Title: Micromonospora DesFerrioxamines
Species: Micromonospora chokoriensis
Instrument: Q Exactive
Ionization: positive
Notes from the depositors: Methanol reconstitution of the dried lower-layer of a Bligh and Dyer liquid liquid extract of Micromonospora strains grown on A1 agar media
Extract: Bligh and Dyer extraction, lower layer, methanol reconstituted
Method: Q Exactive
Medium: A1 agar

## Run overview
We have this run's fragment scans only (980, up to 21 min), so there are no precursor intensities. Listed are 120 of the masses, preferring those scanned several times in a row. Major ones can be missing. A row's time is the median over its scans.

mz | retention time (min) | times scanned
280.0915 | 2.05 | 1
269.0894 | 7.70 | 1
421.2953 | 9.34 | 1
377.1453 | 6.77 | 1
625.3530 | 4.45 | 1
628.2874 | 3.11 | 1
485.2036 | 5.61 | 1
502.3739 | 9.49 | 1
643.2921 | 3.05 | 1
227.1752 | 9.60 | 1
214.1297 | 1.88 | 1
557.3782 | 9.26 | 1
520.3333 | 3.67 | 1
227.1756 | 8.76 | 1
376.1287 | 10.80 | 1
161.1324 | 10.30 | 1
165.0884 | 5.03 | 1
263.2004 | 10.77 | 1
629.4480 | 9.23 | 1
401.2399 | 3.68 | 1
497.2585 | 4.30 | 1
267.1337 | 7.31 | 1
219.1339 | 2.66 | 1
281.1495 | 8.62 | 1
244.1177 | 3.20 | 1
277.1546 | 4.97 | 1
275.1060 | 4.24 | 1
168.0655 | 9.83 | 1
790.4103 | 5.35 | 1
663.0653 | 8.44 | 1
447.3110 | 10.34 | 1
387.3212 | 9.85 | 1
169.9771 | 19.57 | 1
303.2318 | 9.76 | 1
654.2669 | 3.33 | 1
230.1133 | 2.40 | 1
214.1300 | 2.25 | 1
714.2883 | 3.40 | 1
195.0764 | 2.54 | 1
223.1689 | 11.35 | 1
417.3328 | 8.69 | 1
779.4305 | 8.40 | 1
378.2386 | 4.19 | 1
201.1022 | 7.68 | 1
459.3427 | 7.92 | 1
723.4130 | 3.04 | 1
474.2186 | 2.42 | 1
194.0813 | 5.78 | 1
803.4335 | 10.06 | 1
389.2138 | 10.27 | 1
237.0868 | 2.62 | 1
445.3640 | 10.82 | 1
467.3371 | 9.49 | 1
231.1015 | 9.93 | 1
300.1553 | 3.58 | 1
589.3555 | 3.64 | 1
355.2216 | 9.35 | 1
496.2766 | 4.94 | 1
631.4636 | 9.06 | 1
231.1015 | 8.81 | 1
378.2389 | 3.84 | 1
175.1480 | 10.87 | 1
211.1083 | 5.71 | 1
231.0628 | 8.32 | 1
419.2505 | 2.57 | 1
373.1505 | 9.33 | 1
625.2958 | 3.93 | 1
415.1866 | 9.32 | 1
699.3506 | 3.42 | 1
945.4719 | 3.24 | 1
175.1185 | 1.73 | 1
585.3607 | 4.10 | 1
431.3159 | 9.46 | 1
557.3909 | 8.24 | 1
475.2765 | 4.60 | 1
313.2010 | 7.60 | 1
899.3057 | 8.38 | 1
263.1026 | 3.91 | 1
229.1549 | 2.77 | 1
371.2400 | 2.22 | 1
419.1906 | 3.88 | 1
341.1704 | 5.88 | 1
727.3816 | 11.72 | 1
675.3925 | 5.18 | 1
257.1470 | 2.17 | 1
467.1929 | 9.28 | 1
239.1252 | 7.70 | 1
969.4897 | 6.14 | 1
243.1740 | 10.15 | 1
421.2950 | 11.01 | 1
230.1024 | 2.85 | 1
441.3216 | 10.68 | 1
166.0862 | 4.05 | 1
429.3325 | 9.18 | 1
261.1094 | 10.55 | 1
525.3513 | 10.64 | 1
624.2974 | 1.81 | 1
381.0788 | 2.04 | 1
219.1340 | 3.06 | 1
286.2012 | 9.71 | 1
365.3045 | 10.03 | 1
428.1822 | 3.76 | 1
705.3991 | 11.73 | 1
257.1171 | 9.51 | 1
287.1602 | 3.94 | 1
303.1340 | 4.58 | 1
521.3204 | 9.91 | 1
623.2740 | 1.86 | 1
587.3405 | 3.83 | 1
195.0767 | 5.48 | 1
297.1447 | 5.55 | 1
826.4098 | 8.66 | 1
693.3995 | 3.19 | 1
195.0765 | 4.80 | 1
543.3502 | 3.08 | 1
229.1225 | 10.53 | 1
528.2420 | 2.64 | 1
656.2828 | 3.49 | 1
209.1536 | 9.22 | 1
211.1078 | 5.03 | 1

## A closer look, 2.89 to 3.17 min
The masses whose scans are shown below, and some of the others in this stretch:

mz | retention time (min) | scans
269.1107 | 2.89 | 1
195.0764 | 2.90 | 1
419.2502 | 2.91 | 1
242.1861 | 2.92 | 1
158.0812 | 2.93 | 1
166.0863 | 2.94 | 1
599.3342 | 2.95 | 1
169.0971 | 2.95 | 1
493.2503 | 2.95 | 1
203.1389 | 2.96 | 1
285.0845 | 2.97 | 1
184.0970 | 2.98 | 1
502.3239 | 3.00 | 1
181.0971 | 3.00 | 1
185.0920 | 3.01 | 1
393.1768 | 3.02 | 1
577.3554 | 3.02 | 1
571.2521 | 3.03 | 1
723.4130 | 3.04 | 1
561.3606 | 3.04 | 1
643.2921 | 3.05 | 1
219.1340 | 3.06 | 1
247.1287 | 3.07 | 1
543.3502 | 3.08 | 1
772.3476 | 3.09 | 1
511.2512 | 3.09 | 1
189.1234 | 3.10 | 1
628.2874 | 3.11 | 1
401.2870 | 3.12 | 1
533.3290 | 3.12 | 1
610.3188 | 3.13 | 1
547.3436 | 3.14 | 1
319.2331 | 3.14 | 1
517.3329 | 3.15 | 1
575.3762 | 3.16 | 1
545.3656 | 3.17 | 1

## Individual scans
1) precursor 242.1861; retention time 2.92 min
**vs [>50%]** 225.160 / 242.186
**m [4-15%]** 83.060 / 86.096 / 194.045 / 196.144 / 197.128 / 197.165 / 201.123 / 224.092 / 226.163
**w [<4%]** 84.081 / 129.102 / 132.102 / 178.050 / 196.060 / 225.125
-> Ion formula probably C12H24N3O2+. Confidence 0.69.
Ranked candidates for C12H23N3O2 [M+H]+:
- 3-(4-aminobutyl)-6-(2-methylpropyl)piperazine-2,5-dione, CC(C)CC1NC(=O)C(CCCCN)NC1=O, p=0.28
- 3-(4-aminobutyl)-6-[(2S)-butan-2-yl]piperazine-2,5-dione, CCC(C)C1NC(=O)C(CCCCN)NC1=O (in silico), p=0.04
- something else, p=0.68
Assigned peaks:
- 83.060 C4H7N2+
- 84.081 C5H10N+
- 86.096 C5H12N+
- 129.102 C6H13N2O+
- 132.102 C6H14NO2+
- 196.144 C10H18N3O+
- 197.128 C10H17N2O2+
- 197.165 C11H21N2O+
- 225.160 C12H21N2O2+
- 242.186 precursor

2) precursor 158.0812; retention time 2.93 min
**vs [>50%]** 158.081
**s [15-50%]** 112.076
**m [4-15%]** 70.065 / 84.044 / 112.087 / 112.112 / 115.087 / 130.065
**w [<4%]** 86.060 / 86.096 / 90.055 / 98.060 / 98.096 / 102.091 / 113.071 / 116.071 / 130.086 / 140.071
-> Ion formula C7H12NO3+; adduct and structure open. Confidence 1.00.
Assigned peaks:
- 70.065 C4H8N+
- 84.044 C4H6NO+
- 86.060 C4H8NO+
- 86.096 C5H12N+
- 90.055 C3H8NO2+
- 98.060 C5H8NO+
- 102.091 C5H12NO+
- 112.076 C6H10NO+
- 116.071 C5H10NO2+
- 130.086 C6H12NO2+
- 140.071 C7H10NO2+
- 158.081 precursor

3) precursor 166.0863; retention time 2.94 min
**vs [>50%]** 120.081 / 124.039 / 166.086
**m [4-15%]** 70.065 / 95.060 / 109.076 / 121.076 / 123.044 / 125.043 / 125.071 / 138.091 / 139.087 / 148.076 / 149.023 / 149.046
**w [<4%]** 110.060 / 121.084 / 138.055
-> Likely formula C9H11NO2 ([M+H]+, ion C9H12NO2+). Confidence 0.97.
Assigned peaks:
- 70.065 C4H8N+
- 120.081 C8H10N+
- 123.044 C7H7O2+
- 124.039 C6H6NO2+
- 138.091 C8H12NO+
- 148.076 C9H10NO+
- 166.086 precursor

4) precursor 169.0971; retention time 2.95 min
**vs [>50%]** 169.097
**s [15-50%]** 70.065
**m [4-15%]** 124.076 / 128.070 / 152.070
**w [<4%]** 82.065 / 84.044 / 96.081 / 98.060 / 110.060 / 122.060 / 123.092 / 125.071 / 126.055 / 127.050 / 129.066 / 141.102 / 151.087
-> Ion formula C8H13N2O2+; adduct and structure open. Confidence 1.00.
Assigned peaks:
- 70.065 C4H8N+
- 82.065 C5H8N+
- 84.044 C4H6NO+
- 96.081 C6H10N+
- 98.060 C5H8NO+
- 110.060 C6H8NO+
- 122.060 C7H8NO+
- 123.092 C7H11N2+
- 124.076 C7H10NO+
- 125.071 C6H9N2O+
- 126.055 C6H8NO2+
- 127.050 C5H7N2O2+
- 128.070 C6H10NO2+
- 129.066 C5H9N2O2+
- 141.102 C7H13N2O+
- 151.087 C8H11N2O+
- 152.070 C8H10NO2+
- 169.097 precursor

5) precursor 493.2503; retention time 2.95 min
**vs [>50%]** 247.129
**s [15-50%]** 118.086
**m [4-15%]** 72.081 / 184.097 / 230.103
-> Ion formula C20H37N4O10+; adduct and structure open. Confidence 0.98.
Assigned peaks:
- 72.081 C4H10N+
- 118.086 C5H12NO2+
- 184.097 C9H14NO3+
- 230.103 C10H16NO5+
- 247.129 C10H19N2O5+

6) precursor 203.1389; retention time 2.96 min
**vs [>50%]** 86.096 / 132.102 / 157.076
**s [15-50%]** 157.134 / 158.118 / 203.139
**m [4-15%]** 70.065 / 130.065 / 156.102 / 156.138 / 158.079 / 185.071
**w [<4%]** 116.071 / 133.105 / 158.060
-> Ion formula C9H19N2O3+; adduct and structure open. Confidence 1.00. Likely class: Carboxylic acids and derivatives.
Ranked candidates for C9H18N2O3 [M+H]+:
- Ala-Ile, CCC(C)C(NC(=O)C(C)N)C(=O)O, p=0.12
- Ala-Leu, CC(C)CC(NC(=O)C(C)N)C(=O)O, p=0.06
- something else, p=0.82
Assigned peaks:
- 70.065 C4H8N+
- 86.096 C5H12N+
- 132.102 C6H14NO2+
- 156.102 C8H14NO2+
- 157.134 C8H17N2O+
- 158.118 C8H16NO2+
- 203.139 precursor

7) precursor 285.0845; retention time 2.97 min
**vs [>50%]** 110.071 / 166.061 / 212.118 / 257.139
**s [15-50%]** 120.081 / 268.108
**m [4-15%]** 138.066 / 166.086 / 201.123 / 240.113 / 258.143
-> Low-mass fragments fit 138.066 C6H8N3O+, 120.081 C8H10N+, 110.071 C5H8N3+. Possible markers: 120.081 (phenylalanine immonium), 110.071 (histidine immonium). Formula: undetermined. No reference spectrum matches.

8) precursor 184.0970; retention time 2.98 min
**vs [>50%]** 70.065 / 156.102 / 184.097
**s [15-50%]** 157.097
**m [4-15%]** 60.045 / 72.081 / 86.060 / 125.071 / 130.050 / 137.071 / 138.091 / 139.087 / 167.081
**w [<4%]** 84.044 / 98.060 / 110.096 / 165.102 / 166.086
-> Likely formula C9H13NO3 ([M+H]+, ion C9H14NO3+). Confidence 0.73.
Assigned peaks:
- 60.045 C2H6NO+
- 70.065 C4H8N+
- 72.081 C4H10N+
- 84.044 C4H6NO+
- 86.060 C4H8NO+
- 98.060 C5H8NO+
- 110.096 C7H12N+
- 130.050 C5H8NO3+
- 138.091 C8H12NO+
- 156.102 C8H14NO2+
- 166.086 C9H12NO2+
- 184.097 precursor

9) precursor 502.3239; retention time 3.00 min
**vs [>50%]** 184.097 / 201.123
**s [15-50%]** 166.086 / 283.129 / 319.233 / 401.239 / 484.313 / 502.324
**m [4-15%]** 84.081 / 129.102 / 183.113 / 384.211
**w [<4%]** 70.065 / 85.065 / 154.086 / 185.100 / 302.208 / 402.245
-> [M+H]+ of C23H43N5O7, probably NCCCCCN(O)C(=O)CCC(=O)NCCCCCN(O)C(=O)CCC(=O)NCCCCC=O. Confidence 0.70.
Ranked candidates for C23H43N5O7 [M+H]+:
- NCCCCCN(O)C(=O)CCC(=O)NCCCCCN(O)C(=O)CCC(=O)NCCCCC=O, p=0.70
- something else, p=0.30
Assigned peaks:
- 84.081 C5H10N+
- 129.102 C6H13N2O+
- 166.086 C9H12NO2+
- 183.113 C9H15N2O2+
- 184.097 C9H14NO3+ (piece *C(=O)CCC(=O)NCCCCC=O)
- 201.123 C9H17N2O3+ (piece *C(=O)CCC(=O)N(O)CCCCCN)
- 283.129 C13H19N2O5+
- 319.233 C14H31N4O4+ (piece *N(O)CCCCCNC(=O)CCC(=O)N(O)CCCCCN)
- 401.239 C18H33N4O6+ (piece *C(=O)CCC(=O)N(O)CCCCCNC(=O)CCC(=O)N(O)CCCCCN)
- 484.313 C23H42N5O6+
- 502.324 precursor

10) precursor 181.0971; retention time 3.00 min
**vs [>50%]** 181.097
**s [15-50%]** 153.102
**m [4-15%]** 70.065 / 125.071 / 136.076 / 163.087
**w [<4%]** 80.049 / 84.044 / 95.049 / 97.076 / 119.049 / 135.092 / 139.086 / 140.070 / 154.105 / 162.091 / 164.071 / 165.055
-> Ion formula C9H13N2O2+; adduct and structure open. Confidence 0.98.
Assigned peaks:
- 70.065 C4H8N+
- 80.049 C5H6N+
- 97.076 C5H9N2+
- 119.049 C8H7O+
- 125.071 C6H9N2O+
- 135.092 C8H11N2+
- 136.076 C8H10NO+
- 139.086 C7H11N2O+
- 153.102 C8H13N2O+
- 163.087 C9H11N2O+
- 164.071 C9H10NO2+
- 181.097 precursor

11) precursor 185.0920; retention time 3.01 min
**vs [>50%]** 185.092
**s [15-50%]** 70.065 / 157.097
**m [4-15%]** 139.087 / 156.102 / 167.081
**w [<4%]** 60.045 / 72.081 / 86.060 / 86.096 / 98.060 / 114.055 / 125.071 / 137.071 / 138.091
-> Ion formula C8H13N2O3+; adduct and structure open. Confidence 1.00.
Ranked candidates for C8H12N2O3 [M+H]+:
- O=C1NC(CO)C(=O)N2CCCC12, p=0.47
- something else, p=0.53
Assigned peaks:
- 60.045 C2H6NO+
- 70.065 C4H8N+
- 72.081 C4H10N+
- 86.060 C4H8NO+
- 98.060 C5H8NO+
- 125.071 C6H9N2O+
- 137.071 C7H9N2O+
- 139.087 C7H11N2O+
- 157.097 C7H13N2O2+
- 167.081 C8H11N2O2+
- 185.092 precursor

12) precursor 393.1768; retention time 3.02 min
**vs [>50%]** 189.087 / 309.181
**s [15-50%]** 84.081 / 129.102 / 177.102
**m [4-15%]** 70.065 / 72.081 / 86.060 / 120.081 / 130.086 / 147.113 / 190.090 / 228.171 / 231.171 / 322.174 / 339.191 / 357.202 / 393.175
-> Likely formula C18H24N4O6 ([M+H]+, ion C18H25N4O6+). Confidence 0.94.
Ranked candidates for C18H24N4O6 [M+H]+:
- NCC(=O)NC(Cc1ccccc1)C(=O)N1CC(O)CC1C(=O)NCC(=O)O (in silico), p=0.22
- something else, p=0.78
Assigned peaks:
- 70.065 C4H8N+
- 72.081 C4H10N+
- 84.081 C5H10N+
- 86.060 C4H8NO+
- 120.081 C8H10N+
- 129.102 C6H13N2O+
- 130.086 C6H12NO2+
- 147.113 C6H15N2O2+
- 177.102 C10H13N2O+
- 189.087 C7H13N2O4+
- 309.181 C16H25N2O4+
- 393.175 precursor

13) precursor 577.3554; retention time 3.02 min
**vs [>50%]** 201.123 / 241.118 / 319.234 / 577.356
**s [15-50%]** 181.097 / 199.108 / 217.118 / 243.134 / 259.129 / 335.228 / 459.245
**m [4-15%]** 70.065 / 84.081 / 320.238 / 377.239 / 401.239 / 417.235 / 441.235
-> Likely formula C25H48N6O9 ([M+H]+, ion C25H49N6O9+). Confidence 0.99.
Assigned peaks:
- 70.065 C4H8N+
- 84.081 C5H10N+
- 181.097 C9H13N2O2+
- 199.108 C9H15N2O3+
- 201.123 C9H17N2O3+
- 217.118 C9H17N2O4+
- 241.118 C11H17N2O4+
- 243.134 C11H19N2O4+
- 259.129 C11H19N2O5+
- 319.234 C14H31N4O4+
- 335.228 C14H31N4O5+
- 377.239 C16H33N4O6+
- 401.239 C18H33N4O6+
- 417.235 C18H33N4O7+
- 459.245 C20H35N4O8+
- 577.356 precursor

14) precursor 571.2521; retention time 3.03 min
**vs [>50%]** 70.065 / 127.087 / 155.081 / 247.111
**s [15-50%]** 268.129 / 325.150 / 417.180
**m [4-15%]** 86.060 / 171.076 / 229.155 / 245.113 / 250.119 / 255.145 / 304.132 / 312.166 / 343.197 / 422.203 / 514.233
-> Likely formula C24H38N6O8S ([M+H]+, ion C24H39N6O8S+). Confidence 0.94.
Ranked candidates for C24H38N6O8S [M+H]+:
- CSCCC(NC(=O)C1CCCN1C(=O)CNC(=O)C1CC(O)CN1C(=O)C1CCCN1C(=O)CN)C(=O)O (in silico), p=0.17
- something else, p=0.83
Assigned peaks:
- 70.065 C4H8N+
- 86.060 C4H8NO+
- 127.087 C6H11N2O+
- 155.081 C7H11N2O2+
- 171.076 C7H11N2O3+
- 229.155 C11H21N2O3+
- 245.113 C10H17N2O5+
- 250.119 C12H16N3O3+
- 255.145 C11H19N4O3+
- 268.129 C12H18N3O4+
- 312.166 C13H22N5O4+
- 325.150 C14H21N4O5+
- 343.197 C15H27N4O5+
- 417.180 C17H29N4O6S+
- 422.203 C19H28N5O6+
- 514.233 C22H36N5O7S+

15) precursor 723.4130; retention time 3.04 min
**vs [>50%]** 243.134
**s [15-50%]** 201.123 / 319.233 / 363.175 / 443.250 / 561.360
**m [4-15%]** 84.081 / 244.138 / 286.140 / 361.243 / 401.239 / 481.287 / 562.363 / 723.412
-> Tentatively CC(=O)N(O)CCCCCNC(=O)CCC(=O)N(O)CCCCCNC(=O)CCC(=O)N(O)CCCCCNCC1(O)OC(CO)C(O)C1O or a related isomer (C31H58N6O13, [M+H]+). Confidence 0.51. Likely class: Organooxygen compounds.
Ranked candidates for C31H58N6O13 [M+H]+:
- CC(=O)N(O)CCCCCNC(=O)CCC(=O)N(O)CCCCCNC(=O)CCC(=O)N(O)CCCCCNCC1(O)OC(CO)C(O)C1O, p=0.18
- something else, p=0.82
Assigned peaks:
- 84.081 C5H10N+
- 201.123 C9H17N2O3+
- 243.134 C11H19N2O4+
- 286.140 C12H20N3O5+
- 319.233 C14H31N4O4+
- 443.250 C20H35N4O7+
- 481.287 C20H41N4O9+
- 561.360 C25H49N6O8+
- 723.412 precursor

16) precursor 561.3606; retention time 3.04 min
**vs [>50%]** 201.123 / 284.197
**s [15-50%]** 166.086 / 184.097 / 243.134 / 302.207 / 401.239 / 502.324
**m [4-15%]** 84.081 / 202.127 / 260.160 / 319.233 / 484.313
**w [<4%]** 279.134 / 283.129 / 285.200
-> Ion formula C25H49N6O8+; adduct and structure open. Confidence 1.00. Likely class: Fatty Acyls.
Assigned peaks:
- 84.081 C5H10N+
- 166.086 C9H12NO2+
- 184.097 C9H14NO3+
- 201.123 C9H17N2O3+
- 243.134 C11H19N2O4+
- 260.160 C11H22N3O4+
- 284.197 C14H26N3O3+
- 302.207 C14H28N3O4+
- 319.233 C14H31N4O4+
- 401.239 C18H33N4O6+
- 484.313 C23H42N5O6+
- 502.324 C23H44N5O7+

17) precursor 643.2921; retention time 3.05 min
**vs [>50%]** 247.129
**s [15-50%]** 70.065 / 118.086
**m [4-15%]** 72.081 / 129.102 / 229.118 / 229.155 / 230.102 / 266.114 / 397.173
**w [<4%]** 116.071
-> Low-mass fragments fit 118.086 C5H12NO2+, 72.081 C4H10N+, 70.065 C4H8N+. Possible markers: 70.065 (proline immonium). Formula: undetermined. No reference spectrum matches.

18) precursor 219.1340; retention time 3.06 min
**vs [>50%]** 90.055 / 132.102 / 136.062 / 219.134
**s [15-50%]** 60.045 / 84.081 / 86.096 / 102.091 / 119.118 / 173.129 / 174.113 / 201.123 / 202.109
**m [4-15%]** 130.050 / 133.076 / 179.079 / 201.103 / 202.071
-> Likely formula C9H18N2O4 ([M+H]+, ion C9H19N2O4+). Confidence 0.96. Likely class: Carboxylic acids and derivatives.
Ranked candidates for C9H18N2O4 [M+H]+:
- Serylleucine, CC(C)CC(NC(=O)C(N)CO)C(=O)O, p=0.13
- Ser-Ile, CCC(C)C(NC(=O)C(N)CO)C(=O)O, p=0.04
- something else, p=0.83
Assigned peaks:
- 60.045 C2H6NO+
- 84.081 C5H10N+
- 86.096 C5H12N+
- 90.055 C3H8NO2+
- 102.091 C5H12NO+
- 119.118 C5H15N2O+
- 130.050 C5H8NO3+
- 132.102 C6H14NO2+
- 133.076 C8H9N2+
- 173.129 C8H17N2O2+
- 174.113 C8H16NO3+
- 201.123 C9H17N2O3+
- 219.134 precursor

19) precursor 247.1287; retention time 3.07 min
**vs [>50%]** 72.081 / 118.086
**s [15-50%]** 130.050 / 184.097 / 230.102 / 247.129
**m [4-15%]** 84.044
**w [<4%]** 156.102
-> Ion formula C10H19N2O5+; adduct and structure open. Confidence 1.00. Likely class: Carboxylic acids and derivatives.
Assigned peaks:
- 72.081 C4H10N+
- 84.044 C4H6NO+
- 118.086 C5H12NO2+
- 130.050 C5H8NO3+
- 184.097 C9H14NO3+
- 230.102 C10H16NO5+
- 247.129 precursor

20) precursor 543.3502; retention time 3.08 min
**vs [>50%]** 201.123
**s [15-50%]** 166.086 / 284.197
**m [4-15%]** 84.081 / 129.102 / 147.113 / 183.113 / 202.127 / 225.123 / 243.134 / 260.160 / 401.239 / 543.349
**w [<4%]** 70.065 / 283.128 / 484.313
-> Tentatively CC(=O)N(O)CCCCCNC(=O)CCC(=O)N(O)CC=CCCNC(=O)CCC(=O)NCCCCCN or a related isomer (C25H46N6O7, [M+H]+). Confidence 0.52.
Assigned peaks:
- 84.081 C5H10N+
- 129.102 C6H13N2O+
- 147.113 C6H15N2O2+
- 166.086 C9H12NO2+
- 183.113 C9H15N2O2+
- 201.123 C9H17N2O3+
- 225.123 C11H17N2O3+
- 243.134 C11H19N2O4+
- 260.160 C11H22N3O4+
- 284.197 C14H26N3O3+
- 401.239 C18H33N4O6+
- 543.349 precursor

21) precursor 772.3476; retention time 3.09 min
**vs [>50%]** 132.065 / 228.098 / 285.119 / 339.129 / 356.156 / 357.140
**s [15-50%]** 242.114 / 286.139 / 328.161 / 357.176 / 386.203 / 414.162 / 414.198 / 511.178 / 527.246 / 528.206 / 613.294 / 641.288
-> Low-mass fragments fit 132.065 C5H10NO3+. Formula: undetermined. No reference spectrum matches.

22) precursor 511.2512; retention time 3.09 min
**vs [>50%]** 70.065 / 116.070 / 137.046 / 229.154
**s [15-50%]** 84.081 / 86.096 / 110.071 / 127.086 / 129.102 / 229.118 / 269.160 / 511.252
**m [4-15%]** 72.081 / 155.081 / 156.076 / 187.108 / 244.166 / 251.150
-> Low-mass fragments fit 156.076 C6H10N3O2+, 155.081 C7H11N2O2+, 137.046 C5H5N4O+, 129.102 C6H13N2O+, 127.086 C6H11N2O+, 116.070 C5H10NO2+, 110.071 C5H8N3+, 86.096 C5H12N+, 84.081 C5H10N+, 72.081 C4H10N+, 70.065 C4H8N+. Possible markers: 110.071 (histidine immonium), 86.096 (leucine or isoleucine immonium), 84.081 (lysine or pipecolate immonium). Ranked ion formulas (unconfirmed): C22H35N6O8+, score 0.28. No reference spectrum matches.

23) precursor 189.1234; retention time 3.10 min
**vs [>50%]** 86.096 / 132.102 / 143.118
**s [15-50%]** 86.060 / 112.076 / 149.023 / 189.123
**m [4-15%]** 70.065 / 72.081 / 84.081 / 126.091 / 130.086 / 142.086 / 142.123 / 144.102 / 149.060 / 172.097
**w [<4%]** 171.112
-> Tentative: Gly-Leu (C8H16N2O3, [M+H]+), CC(C)CC(NC(=O)CN)C(=O)O, or a close isomer. Ambiguous: Gly-Ile (CCC(C)C(NC(=O)CN)C(=O)O) fits too.
Assigned peaks:
- 86.096 C5H12N+
- 132.102 C6H14NO2+
- 143.118 C7H15N2O+
- 171.112 C8H15N2O2+
- 189.123 precursor

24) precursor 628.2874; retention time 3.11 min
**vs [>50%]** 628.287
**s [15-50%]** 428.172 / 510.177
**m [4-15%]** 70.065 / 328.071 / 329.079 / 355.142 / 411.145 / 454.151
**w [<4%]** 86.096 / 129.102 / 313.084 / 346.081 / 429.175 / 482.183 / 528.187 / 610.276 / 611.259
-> Low-mass fragments fit 129.102 C6H13N2O+, 86.096 C5H12N+, 70.065 C4H8N+. Possible markers: 70.065 (proline immonium). Ranked ion formulas (unconfirmed): C33H38N7O6+, score 0.33. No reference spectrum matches.

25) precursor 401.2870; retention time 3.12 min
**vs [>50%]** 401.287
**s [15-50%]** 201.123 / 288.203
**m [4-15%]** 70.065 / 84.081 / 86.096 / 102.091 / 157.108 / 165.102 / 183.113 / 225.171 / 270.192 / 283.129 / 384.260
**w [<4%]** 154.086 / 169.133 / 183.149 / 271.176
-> Ion formula probably C18H37N6O4+. The call may need more than this one scan. Confidence 0.62.
Ranked candidates for C18H36N6O4 [M+H]+:
- leucylleucylarginine, CC(C)CC(N)C(=O)NC(CC(C)C)C(=O)NC(CCCN=C(N)N)C(=O)O, p=0.07
- leucylisoleucylarginine, CCC(C)C(NC(=O)C(N)CC(C)C)C(=O)NC(CCCN=C(N)N)C(=O)O, p=0.03
- something else, p=0.90
Assigned peaks:
- 70.065 C4H8N+
- 84.081 C5H10N+
- 86.096 C5H12N+
- 102.091 C5H12NO+
- 154.086 C8H12NO2+
- 157.108 C6H13N4O+
- 165.102 C9H13N2O+
- 169.133 C9H17N2O+
- 183.113 C9H15N2O2+
- 183.149 C10H19N2O+
- 201.123 C9H17N2O3+
- 225.171 C11H21N4O+
- 270.192 C12H24N5O2+
- 271.176 C12H23N4O3+
- 288.203 C12H26N5O3+
- 384.260 C18H34N5O4+
- 401.287 precursor

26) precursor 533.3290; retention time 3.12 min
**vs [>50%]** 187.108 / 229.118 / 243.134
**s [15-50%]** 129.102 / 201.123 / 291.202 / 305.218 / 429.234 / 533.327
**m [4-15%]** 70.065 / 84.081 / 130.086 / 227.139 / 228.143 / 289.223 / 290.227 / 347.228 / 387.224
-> Likely formula C23H44N6O8 ([M+H]+, ion C23H45N6O8+). Confidence 0.97.
Assigned peaks:
- 70.065 C4H8N+
- 84.081 C5H10N+
- 129.102 C6H13N2O+
- 130.086 C6H12NO2+
- 187.108 C8H15N2O3+
- 201.123 C9H17N2O3+
- 227.139 C11H19N2O3+
- 229.118 C10H17N2O4+
- 243.134 C11H19N2O4+
- 289.223 C13H29N4O3+
- 291.202 C12H27N4O4+
- 305.218 C13H29N4O4+
- 347.228 C15H31N4O5+
- 387.224 C17H31N4O6+
- 429.234 C19H33N4O7+
- 533.327 precursor

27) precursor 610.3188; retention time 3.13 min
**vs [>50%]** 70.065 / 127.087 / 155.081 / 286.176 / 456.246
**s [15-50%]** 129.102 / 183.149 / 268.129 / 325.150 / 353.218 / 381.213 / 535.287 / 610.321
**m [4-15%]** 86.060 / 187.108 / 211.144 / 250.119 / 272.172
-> Ion formula probably C27H44N7O9+. Confidence 0.68.
Assigned peaks:
- 70.065 C4H8N+
- 86.060 C4H8NO+
- 127.087 C6H11N2O+
- 129.102 C6H13N2O+
- 155.081 C7H11N2O2+
- 183.149 C10H19N2O+
- 187.108 C8H15N2O3+
- 211.144 C11H19N2O2+
- 250.119 C12H16N3O3+
- 268.129 C12H18N3O4+
- 272.172 C11H22N5O3+
- 286.176 C13H24N3O4+
- 456.246 C20H34N5O7+
- 535.287 C25H39N6O7+
- 610.321 precursor

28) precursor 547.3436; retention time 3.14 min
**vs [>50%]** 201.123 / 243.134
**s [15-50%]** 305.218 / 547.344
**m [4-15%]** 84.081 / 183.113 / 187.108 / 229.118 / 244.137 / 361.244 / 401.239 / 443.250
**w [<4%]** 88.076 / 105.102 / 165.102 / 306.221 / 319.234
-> Tentatively CC(=O)N(O)CCCCCNC(=O)CCC(=O)N(O)CCCCCNC(=O)CCC(=O)N(O)CCCCN or a related isomer (C24H46N6O8, [M+H]+). Confidence 0.53. Likely class: Fatty Acyls.
Ranked candidates for C24H46N6O8 [M+H]+:
- CC(=O)N(O)CCCCCNC(=O)CCC(=O)N(O)CCCCCNC(=O)CCC(=O)N(O)CCCCN, p=0.37
- something else, p=0.63
Assigned peaks:
- 84.081 C5H10N+
- 183.113 C9H15N2O2+
- 187.108 C8H15N2O3+
- 201.123 C9H17N2O3+
- 229.118 C10H17N2O4+
- 243.134 C11H19N2O4+
- 305.218 C13H29N4O4+
- 361.244 C16H33N4O5+
- 401.239 C18H33N4O6+
- 443.250 C20H35N4O7+
- 547.344 precursor

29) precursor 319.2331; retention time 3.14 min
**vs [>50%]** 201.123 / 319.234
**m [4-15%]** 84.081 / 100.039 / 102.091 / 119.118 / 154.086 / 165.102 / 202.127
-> Ion formula C14H31N4O4+; adduct and structure open. Possibly formed in the source. Confidence 0.93.
Assigned peaks:
- 84.081 C5H10N+
- 100.039 C4H6NO2+
- 102.091 C5H12NO+
- 119.118 C5H15N2O+
- 154.086 C8H12NO2+
- 165.102 C9H13N2O+
- 201.123 C9H17N2O3+
- 319.234 precursor

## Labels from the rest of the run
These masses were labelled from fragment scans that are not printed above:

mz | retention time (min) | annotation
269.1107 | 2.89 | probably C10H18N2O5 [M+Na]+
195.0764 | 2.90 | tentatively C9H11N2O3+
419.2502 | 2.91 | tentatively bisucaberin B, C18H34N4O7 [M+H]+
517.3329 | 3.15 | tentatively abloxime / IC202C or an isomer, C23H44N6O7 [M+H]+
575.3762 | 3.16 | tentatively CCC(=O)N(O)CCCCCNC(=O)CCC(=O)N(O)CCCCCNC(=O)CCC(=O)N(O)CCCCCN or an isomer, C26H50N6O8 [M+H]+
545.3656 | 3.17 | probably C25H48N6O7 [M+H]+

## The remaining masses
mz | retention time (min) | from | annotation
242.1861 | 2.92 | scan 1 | tentatively C12H24N3O2+
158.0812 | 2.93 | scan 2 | C7H12NO3+
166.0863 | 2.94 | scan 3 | probably C9H11NO2 [M+H]+
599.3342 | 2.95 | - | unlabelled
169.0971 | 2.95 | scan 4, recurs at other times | C8H13N2O2+ (perhaps background, or a peak's tail)
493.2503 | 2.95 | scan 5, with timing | probably [2M+H]+ of the molecule that gives 269.1107 (C10H18N2O5)
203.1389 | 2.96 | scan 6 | C9H19N2O3+
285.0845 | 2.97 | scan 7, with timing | probably [M+K]+ of the molecule that gives 269.1107 (C10H18N2O5)
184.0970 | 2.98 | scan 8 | probably C9H13NO3 [M+H]+
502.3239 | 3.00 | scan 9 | likely NCCCCCN(O)C(=O)CCC(=O)NCCCCCN(O)C(=O)CCC(=O)NCCCCC=O, C23H43N5O7 [M+H]+
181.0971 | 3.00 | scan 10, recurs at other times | C9H13N2O2+ (perhaps background, or a peak's tail)
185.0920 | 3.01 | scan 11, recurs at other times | C8H13N2O3+ (perhaps background, or a peak's tail)
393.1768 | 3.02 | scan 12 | probably C18H24N4O6 [M+H]+
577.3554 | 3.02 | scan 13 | probably C25H48N6O9 [M+H]+
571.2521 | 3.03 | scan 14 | probably C24H38N6O8S [M+H]+
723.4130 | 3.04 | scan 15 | tentatively CC(=O)N(O)CCCCCNC(=O)CCC(=O)N(O)CCCCCNC(=O)CCC(=O)N(O)CCCCCNCC1(O)OC(CO)C(O)C1O or an isomer, C31H58N6O13 [M+H]+
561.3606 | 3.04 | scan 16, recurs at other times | C25H49N6O8+ (perhaps background, or a peak's tail)
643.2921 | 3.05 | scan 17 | unlabelled
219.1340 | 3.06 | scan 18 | probably C9H18N2O4 [M+H]+
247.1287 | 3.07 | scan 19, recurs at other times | C10H19N2O5+ (perhaps background, or a peak's tail)
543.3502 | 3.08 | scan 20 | tentatively CC(=O)N(O)CCCCCNC(=O)CCC(=O)N(O)CC=CCCNC(=O)CCC(=O)NCCCCCN or an isomer, C25H46N6O7 [M+H]+
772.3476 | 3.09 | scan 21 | unlabelled
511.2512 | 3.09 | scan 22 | unlabelled
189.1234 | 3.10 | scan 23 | tentatively Gly-Leu or an isomer, C8H16N2O3 [M+H]+
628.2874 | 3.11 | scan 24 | unlabelled
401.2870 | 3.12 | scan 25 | tentatively C18H37N6O4+
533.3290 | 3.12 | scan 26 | probably C23H44N6O8 [M+H]+
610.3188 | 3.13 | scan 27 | tentatively C27H44N7O9+
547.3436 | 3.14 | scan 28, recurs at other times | tentatively CC(=O)N(O)CCCCCNC(=O)CCC(=O)N(O)CCCCCNC(=O)CCC(=O)N(O)CCCCN or an isomer, C24H46N6O8 [M+H]+ (perhaps background, or a peak's tail)
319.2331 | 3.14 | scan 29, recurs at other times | C14H31N4O4+ (perhaps background, or a peak's tail)

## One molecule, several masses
- At 2.89 min, 3 masses probably come from one molecule, C10H18N2O5: 269.1107 [M+Na]+, 285.0845 [M+K]+ and 493.2503 [2M+H]+.